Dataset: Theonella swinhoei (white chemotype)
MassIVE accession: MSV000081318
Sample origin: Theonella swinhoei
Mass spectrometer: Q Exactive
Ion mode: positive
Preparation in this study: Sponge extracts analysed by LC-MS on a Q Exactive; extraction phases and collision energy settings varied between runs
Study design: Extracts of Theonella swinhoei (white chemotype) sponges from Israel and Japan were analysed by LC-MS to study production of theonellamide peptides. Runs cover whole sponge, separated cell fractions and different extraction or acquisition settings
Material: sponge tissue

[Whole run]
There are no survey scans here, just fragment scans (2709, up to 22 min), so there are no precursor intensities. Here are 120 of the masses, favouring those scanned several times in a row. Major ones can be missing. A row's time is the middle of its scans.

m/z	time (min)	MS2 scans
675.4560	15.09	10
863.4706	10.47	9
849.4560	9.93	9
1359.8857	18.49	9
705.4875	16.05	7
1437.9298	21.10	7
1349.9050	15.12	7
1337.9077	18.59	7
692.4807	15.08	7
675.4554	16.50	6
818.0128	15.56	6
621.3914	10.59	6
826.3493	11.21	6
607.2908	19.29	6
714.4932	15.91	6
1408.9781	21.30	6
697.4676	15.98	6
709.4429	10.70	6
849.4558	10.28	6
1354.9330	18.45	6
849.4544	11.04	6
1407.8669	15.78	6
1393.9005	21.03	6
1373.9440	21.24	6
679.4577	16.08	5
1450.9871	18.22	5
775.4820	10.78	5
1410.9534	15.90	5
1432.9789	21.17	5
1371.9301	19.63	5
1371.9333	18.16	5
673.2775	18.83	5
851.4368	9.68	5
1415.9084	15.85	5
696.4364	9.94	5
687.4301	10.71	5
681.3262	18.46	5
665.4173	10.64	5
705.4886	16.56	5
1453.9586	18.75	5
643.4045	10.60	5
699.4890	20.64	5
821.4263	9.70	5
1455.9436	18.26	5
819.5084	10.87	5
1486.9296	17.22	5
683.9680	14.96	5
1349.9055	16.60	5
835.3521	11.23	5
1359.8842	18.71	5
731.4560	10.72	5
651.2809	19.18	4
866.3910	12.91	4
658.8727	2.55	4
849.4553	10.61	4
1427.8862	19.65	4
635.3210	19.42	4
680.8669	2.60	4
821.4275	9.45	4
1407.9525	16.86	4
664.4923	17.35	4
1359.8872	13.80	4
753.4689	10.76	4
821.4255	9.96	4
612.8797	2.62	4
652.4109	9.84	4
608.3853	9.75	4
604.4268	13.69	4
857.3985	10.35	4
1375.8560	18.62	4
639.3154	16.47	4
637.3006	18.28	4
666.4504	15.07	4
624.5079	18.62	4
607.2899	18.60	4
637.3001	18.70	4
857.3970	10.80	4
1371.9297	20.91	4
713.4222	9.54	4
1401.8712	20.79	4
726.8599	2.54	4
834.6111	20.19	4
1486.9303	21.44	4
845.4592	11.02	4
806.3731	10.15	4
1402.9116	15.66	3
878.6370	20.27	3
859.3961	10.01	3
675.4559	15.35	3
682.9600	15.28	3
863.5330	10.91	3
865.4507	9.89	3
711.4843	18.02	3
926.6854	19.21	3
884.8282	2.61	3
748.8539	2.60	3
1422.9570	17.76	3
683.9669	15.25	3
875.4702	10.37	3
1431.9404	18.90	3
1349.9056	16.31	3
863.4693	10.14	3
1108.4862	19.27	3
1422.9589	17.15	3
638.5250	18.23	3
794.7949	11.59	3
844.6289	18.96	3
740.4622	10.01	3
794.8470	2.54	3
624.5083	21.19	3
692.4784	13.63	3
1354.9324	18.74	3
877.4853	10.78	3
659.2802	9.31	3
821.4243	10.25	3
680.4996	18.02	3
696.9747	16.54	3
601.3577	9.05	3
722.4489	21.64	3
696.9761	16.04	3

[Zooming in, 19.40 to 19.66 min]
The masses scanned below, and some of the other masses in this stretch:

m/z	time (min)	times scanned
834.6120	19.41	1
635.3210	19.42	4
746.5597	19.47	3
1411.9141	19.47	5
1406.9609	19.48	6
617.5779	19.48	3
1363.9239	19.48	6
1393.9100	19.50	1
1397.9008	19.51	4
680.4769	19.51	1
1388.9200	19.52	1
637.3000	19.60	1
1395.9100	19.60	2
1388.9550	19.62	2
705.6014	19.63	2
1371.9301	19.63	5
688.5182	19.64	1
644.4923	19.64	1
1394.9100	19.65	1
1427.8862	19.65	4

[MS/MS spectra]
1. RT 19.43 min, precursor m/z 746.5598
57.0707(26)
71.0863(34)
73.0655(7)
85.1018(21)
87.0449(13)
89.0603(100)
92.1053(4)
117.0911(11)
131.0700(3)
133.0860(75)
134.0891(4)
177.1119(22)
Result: Ion C37H80NO13+, likely [M+NH4]+ of C37H76O13; structure open. (p = 0.97).
Fragment ions: 57.0707 = C4H9+; 71.0863 = C5H11+; 73.0655 = C4H9O+; 85.1018 = C6H13+; 87.0449 = C4H7O2+; 89.0603 = C4H9O2+; 117.0911 = C6H13O2+; 133.0860 = C6H13O3+; 177.1119 = C8H17O4+

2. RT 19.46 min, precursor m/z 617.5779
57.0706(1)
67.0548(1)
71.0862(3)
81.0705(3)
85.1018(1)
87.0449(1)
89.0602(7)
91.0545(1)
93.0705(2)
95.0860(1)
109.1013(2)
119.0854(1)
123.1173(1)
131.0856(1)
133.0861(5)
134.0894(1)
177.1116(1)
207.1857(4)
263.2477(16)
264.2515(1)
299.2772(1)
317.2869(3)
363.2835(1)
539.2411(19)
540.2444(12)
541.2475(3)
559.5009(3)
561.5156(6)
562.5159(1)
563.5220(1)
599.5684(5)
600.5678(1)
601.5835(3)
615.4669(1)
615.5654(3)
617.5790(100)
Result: Precursor loses H2O to 599.5684. Small ions: 131.0856 C10H11+, 119.0854 C9H11+, 109.1013 C8H13+, 95.0860 C7H11+, 93.0705 C7H9+, 91.0545 C7H7+, 89.0602 C4H9O2+, 85.1018 C6H13+, 81.0705 C6H9+, 71.0862 C5H11+, 67.0548 C5H7+, 57.0706 C4H9+. Possible markers: 89.0602 (polyethylene glycol unit). No confident formula. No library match.

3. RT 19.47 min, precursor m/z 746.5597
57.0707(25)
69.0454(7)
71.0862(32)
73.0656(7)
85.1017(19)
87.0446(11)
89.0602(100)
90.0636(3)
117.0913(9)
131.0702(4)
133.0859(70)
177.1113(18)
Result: Ion C37H80NO13+, likely [M+NH4]+ of C37H76O13; structure open. (p = 0.98). Likely class: Organooxygen compounds.
Fragment ions: 57.0707 = C4H9+; 71.0862 = C5H11+; 73.0656 = C4H9O+; 85.1017 = C6H13+; 87.0446 = C4H7O2+; 89.0602 = C4H9O2+; 117.0913 = C6H13O2+; 133.0859 = C6H13O3+

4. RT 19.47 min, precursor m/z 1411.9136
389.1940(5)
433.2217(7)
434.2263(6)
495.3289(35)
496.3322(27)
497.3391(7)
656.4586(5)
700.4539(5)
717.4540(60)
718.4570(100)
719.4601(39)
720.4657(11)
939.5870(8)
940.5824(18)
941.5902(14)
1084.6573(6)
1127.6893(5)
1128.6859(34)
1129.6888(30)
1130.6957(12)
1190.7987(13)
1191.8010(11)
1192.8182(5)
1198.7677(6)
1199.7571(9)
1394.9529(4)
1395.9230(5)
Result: Tentative composition C78H132NaO20+. This scan alone may not settle the call. Some main peaks are unassigned, so the spectrum may be mixed.

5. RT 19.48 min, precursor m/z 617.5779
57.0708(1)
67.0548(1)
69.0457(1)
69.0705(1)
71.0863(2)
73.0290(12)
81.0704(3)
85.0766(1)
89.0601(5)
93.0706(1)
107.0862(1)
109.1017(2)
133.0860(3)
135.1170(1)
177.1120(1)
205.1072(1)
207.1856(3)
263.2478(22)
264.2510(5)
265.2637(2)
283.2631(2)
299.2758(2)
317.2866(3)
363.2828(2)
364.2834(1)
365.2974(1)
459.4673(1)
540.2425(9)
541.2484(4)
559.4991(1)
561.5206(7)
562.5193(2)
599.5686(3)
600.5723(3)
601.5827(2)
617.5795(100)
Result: Precursor loses H2O to 599.5686. Small ions: 109.1017 C8H13+, 93.0706 C7H9+, 89.0601 C4H9O2+, 81.0704 C6H9+, 73.0290 C3H5O2+, 71.0863 C5H11+, 67.0548 C5H7+. Possible markers: 89.0601 (polyethylene glycol unit). No confident formula. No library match.

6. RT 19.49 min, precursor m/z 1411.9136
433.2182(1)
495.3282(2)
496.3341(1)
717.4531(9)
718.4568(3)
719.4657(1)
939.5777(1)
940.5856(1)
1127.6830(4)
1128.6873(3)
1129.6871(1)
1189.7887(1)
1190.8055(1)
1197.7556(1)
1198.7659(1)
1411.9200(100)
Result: Tentative composition C78H132NaO20+.

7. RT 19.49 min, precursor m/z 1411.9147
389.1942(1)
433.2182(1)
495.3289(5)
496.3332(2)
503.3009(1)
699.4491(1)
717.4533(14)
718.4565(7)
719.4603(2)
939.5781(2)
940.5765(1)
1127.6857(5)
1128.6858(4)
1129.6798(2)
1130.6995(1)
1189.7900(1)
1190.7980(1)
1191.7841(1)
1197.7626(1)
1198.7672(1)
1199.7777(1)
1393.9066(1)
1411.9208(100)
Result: Tentative composition C78H132NaO20+.

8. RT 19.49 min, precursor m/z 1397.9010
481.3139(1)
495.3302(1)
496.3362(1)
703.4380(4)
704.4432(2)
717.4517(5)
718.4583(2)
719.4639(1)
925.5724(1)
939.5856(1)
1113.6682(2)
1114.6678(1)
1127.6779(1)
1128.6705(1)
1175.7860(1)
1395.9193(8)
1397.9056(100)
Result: Ion C77H130NaO20+, likely [M+Na]+ of C77H130O20; structure open.

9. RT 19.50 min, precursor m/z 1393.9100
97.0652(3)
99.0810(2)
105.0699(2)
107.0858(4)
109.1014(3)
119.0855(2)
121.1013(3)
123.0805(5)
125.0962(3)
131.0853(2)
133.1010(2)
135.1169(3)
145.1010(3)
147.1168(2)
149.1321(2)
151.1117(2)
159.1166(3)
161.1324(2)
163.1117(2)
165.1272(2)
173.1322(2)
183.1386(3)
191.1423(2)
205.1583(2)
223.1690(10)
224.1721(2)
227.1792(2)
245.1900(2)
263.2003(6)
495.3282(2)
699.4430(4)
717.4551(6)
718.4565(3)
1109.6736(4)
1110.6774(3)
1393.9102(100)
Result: Tentative composition C78H130NaO19+. Another ion of the same compound would help confirm this. (p = 0.70).
Fragment ions: 97.0652 = C6H9O+; 99.0810 = C6H11O+; 105.0699 = C8H9+; 107.0858 = C8H11+; 109.1014 = C8H13+; 119.0855 = C9H11+; 121.1013 = C9H13+; 123.0805 = C8H11O+; 125.0962 = C8H13O+; 131.0853 = C10H11+; 133.1010 = C10H13+; 135.1169 = C10H15+; 145.1010 = C11H13+; 147.1168 = C11H15+; 149.1321 = C11H17+; 151.1117 = C10H15O+; 159.1166 = C12H15+; 161.1324 = C12H17+; 163.1117 = C11H15O+; 165.1272 = C11H17O+; 173.1322 = C13H17+; 183.1386 = C11H19O2+; 191.1423 = C11H20NaO+; 245.1900 = C17H25O+; 263.2003 = C15H28NaO2+; 495.3282 = C35H43O2+; 1110.6774 = C59H98O19+•; 1393.9102 = precursor

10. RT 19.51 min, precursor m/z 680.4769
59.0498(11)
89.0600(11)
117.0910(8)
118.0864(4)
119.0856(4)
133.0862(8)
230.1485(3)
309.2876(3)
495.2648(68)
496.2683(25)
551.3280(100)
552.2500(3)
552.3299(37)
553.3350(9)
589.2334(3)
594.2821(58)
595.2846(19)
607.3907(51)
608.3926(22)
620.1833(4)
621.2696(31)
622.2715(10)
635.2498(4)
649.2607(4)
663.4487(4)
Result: Small ions: 89.0600 C4H9O2+, 59.0498 C3H7O+. No confident formula. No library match.

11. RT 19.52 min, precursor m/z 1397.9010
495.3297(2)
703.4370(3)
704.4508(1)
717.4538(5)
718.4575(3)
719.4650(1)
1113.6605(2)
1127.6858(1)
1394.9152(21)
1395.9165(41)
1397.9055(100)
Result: Tentative composition C77H130NaO20+. This scan alone may not settle the call.

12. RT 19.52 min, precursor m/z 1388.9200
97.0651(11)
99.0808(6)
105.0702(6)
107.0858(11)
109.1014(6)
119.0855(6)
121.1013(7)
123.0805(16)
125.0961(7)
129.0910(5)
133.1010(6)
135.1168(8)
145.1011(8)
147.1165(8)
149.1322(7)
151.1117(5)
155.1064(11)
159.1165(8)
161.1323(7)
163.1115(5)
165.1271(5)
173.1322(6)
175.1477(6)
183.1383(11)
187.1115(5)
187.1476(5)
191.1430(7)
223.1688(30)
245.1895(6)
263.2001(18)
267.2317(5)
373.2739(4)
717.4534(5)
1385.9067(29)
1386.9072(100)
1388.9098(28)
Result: Small ions: 145.1011 C11H13+, 135.1168 C10H15+, 121.1013 C9H13+, 119.0855 C9H11+, 109.1014 C8H13+, 107.0858 C8H11+, 105.0702 C8H9+, 99.0808 C6H11O+, 97.0651 C6H9O+. No confident formula. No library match.

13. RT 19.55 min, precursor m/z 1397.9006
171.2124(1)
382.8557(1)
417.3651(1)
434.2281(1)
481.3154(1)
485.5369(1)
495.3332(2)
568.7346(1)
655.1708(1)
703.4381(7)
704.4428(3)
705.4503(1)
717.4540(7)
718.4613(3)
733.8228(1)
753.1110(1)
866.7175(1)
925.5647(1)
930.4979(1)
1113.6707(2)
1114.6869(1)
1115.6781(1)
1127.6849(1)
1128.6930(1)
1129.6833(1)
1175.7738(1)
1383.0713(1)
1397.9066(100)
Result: Ion C77H130NaO20+, likely [M+Na]+ of C77H130O20; structure open.

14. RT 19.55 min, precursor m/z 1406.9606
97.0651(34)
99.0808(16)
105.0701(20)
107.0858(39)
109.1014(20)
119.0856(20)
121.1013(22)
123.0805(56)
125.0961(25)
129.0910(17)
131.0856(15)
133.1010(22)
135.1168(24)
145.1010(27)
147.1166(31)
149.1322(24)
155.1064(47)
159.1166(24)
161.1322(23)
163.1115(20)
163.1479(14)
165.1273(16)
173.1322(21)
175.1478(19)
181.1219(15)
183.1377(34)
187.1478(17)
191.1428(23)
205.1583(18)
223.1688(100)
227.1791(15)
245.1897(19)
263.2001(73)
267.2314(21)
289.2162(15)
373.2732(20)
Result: Tentative composition C78H136NO20+. This scan alone may not settle the call. (p = 0.81).
Fragment ions: 97.0651 = C6H9O+; 99.0808 = C6H11O+; 105.0701 = C8H9+; 107.0858 = C8H11+; 109.1014 = C8H13+; 119.0856 = C9H11+; 121.1013 = C9H13+; 123.0805 = C8H11O+; 125.0961 = C8H13O+; 129.0910 = C7H13O2+; 131.0856 = C10H11+; 133.1010 = C10H13+; 135.1168 = C10H15+; 145.1010 = C11H13+; 147.1166 = C11H15+; 149.1322 = C11H17+; 155.1064 = C9H15O2+; 159.1166 = C12H15+; 161.1322 = C12H17+; 163.1115 = C11H15O+; 163.1479 = C12H19+; 165.1273 = C11H17O+; 173.1322 = C13H17+; 289.2162 = C19H29O2+

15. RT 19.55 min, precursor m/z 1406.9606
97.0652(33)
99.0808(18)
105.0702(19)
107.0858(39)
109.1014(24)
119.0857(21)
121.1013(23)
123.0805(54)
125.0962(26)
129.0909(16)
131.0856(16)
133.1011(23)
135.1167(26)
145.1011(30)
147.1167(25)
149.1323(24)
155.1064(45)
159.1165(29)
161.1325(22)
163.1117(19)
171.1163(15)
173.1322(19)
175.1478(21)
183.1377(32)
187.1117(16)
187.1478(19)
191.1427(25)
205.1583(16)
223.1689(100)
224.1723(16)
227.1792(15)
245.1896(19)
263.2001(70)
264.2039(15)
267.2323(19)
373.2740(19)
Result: Tentative composition C78H136NO20+. (p = 0.51).
Fragment ions: 97.0652 = C6H9O+; 99.0808 = C6H11O+; 105.0702 = C8H9+; 107.0858 = C8H11+; 109.1014 = C8H13+; 119.0857 = C9H11+; 121.1013 = C9H13+; 123.0805 = C8H11O+; 125.0962 = C8H13O+; 129.0909 = C7H13O2+; 131.0856 = C10H11+; 133.1011 = C10H13+; 135.1167 = C10H15+; 145.1011 = C11H13+; 147.1167 = C11H15+; 149.1323 = C11H17+; 155.1064 = C9H15O2+; 159.1165 = C12H15+; 161.1325 = C12H17+; 163.1117 = C11H15O+; 173.1322 = C13H17+; 183.1377 = C11H19O2+; 187.1117 = C13H15O+; 267.2323 = C17H31O2+; 373.2740 = C24H37O3+

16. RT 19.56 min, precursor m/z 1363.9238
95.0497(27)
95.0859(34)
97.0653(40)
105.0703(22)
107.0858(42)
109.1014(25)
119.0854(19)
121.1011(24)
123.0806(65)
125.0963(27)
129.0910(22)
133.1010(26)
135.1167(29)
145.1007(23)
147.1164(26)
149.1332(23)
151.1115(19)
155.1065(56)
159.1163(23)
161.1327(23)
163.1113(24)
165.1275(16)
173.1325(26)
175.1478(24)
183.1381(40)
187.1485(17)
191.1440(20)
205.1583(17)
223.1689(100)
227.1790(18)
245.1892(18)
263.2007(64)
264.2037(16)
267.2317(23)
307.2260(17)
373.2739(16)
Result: Ion C76H131O20+, likely [M+H]+ of C76H130O20; structure open. (p = 0.75).
Fragment ions: 95.0497 = C6H7O+; 95.0859 = C7H11+; 97.0653 = C6H9O+; 105.0703 = C8H9+; 107.0858 = C8H11+; 109.1014 = C8H13+; 119.0854 = C9H11+; 121.1011 = C9H13+; 123.0806 = C8H11O+; 125.0963 = C8H13O+; 129.0910 = C7H13O2+; 133.1010 = C10H13+; 135.1167 = C10H15+; 149.1332 = C11H17+; 151.1115 = C10H15O+; 155.1065 = C9H15O2+; 161.1327 = C12H17+; 165.1275 = C11H17O+; 173.1325 = C13H17+; 183.1381 = C11H19O2+; 187.1485 = C14H19+; 191.1440 = C13H19O+; 263.2007 = C17H27O2+; 267.2317 = C17H31O2+; 373.2739 = C24H37O3+

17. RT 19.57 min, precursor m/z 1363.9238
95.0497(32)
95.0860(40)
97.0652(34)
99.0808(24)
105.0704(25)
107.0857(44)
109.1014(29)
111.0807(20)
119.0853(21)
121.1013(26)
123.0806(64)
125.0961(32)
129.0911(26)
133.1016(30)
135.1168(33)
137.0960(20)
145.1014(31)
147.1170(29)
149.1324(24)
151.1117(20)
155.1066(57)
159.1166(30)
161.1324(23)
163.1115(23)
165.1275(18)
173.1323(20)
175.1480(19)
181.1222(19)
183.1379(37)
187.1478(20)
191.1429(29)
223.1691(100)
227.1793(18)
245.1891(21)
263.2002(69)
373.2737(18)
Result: Tentative composition C76H131O20+. (p = 0.75).
Fragment ions: 95.0497 = C6H7O+; 95.0860 = C7H11+; 97.0652 = C6H9O+; 99.0808 = C6H11O+; 105.0704 = C8H9+; 107.0857 = C8H11+; 109.1014 = C8H13+; 111.0807 = C7H11O+; 119.0853 = C9H11+; 121.1013 = C9H13+; 123.0806 = C8H11O+; 125.0961 = C8H13O+; 129.0911 = C7H13O2+; 133.1016 = C10H13+; 135.1168 = C10H15+; 137.0960 = C9H13O+; 145.1014 = C11H13+; 147.1170 = C11H15+; 149.1324 = C11H17+; 151.1117 = C10H15O+; 155.1066 = C9H15O2+; 159.1166 = C12H15+; 161.1324 = C12H17+; 163.1115 = C11H15O+; 165.1275 = C11H17O+; 173.1323 = C13H17+; 175.1480 = C13H19+; 181.1222 = C11H17O2+; 183.1379 = C11H19O2+; 191.1429 = C13H19O+; 227.1793 = C17H23+; 373.2737 = C24H37O3+

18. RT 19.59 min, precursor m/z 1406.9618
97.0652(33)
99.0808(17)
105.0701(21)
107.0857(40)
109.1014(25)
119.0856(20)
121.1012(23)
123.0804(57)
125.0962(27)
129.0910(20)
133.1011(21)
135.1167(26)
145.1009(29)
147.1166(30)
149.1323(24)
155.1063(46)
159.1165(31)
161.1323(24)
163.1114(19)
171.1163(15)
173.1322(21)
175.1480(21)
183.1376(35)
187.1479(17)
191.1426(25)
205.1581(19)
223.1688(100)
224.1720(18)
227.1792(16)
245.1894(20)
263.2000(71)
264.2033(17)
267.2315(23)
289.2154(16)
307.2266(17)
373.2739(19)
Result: Tentative composition C78H136NO20+. (p = 0.51).
Fragment ions: 97.0652 = C6H9O+; 99.0808 = C6H11O+; 105.0701 = C8H9+; 107.0857 = C8H11+; 109.1014 = C8H13+; 119.0856 = C9H11+; 121.1012 = C9H13+; 123.0804 = C8H11O+; 125.0962 = C8H13O+; 129.0910 = C7H13O2+; 133.1011 = C10H13+; 135.1167 = C10H15+; 145.1009 = C11H13+; 147.1166 = C11H15+; 149.1323 = C11H17+; 155.1063 = C9H15O2+; 159.1165 = C12H15+; 161.1323 = C12H17+; 163.1114 = C11H15O+; 175.1480 = C13H19+; 187.1479 = C14H19+; 373.2739 = C24H37O3+

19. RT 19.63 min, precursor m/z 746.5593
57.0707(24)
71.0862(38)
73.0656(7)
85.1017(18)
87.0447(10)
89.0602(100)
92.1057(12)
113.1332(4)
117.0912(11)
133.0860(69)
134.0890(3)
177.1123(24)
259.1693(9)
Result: Ion C37H80NO13+, likely [M+NH4]+ of C37H76O13; structure open. (p = 0.97). Likely class: Organooxygen compounds.
Fragment ions: 57.0707 = C4H9+; 71.0862 = C5H11+; 73.0656 = C4H9O+; 85.1017 = C6H13+; 87.0447 = C4H7O2+; 89.0602 = C4H9O2+; 117.0912 = C6H13O2+; 133.0860 = C6H13O3+; 177.1123 = C8H17O4+; 259.1693 = C17H23O2+

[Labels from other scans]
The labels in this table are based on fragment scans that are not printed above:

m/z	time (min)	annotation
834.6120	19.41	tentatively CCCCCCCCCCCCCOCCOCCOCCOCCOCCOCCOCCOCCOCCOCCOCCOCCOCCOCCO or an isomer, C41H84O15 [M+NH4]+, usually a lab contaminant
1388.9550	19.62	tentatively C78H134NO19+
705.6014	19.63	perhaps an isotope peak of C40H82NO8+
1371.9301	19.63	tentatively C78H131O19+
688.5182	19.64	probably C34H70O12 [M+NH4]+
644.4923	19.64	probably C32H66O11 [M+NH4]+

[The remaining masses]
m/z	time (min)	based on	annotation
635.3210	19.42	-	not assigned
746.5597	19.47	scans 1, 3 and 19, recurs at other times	probably C37H76O13 [M+NH4]+ (perhaps background, or a peak's tail)
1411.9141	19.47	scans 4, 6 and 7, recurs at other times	tentatively C78H132NaO20+ (the spectrum may be mixed) (perhaps background, or a peak's tail)
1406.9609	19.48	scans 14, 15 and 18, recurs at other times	tentatively C78H136NO20+ (perhaps background, or a peak's tail)
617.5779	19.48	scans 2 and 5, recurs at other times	not assigned (perhaps background, or a peak's tail)
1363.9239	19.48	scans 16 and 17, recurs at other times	probably C76H130O20 [M+H]+ (perhaps background, or a peak's tail)
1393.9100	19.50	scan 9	tentatively C78H130NaO19+
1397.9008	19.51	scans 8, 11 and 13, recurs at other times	probably C77H130O20 [M+Na]+ (perhaps background, or a peak's tail)
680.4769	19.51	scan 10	not assigned
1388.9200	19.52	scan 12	not assigned
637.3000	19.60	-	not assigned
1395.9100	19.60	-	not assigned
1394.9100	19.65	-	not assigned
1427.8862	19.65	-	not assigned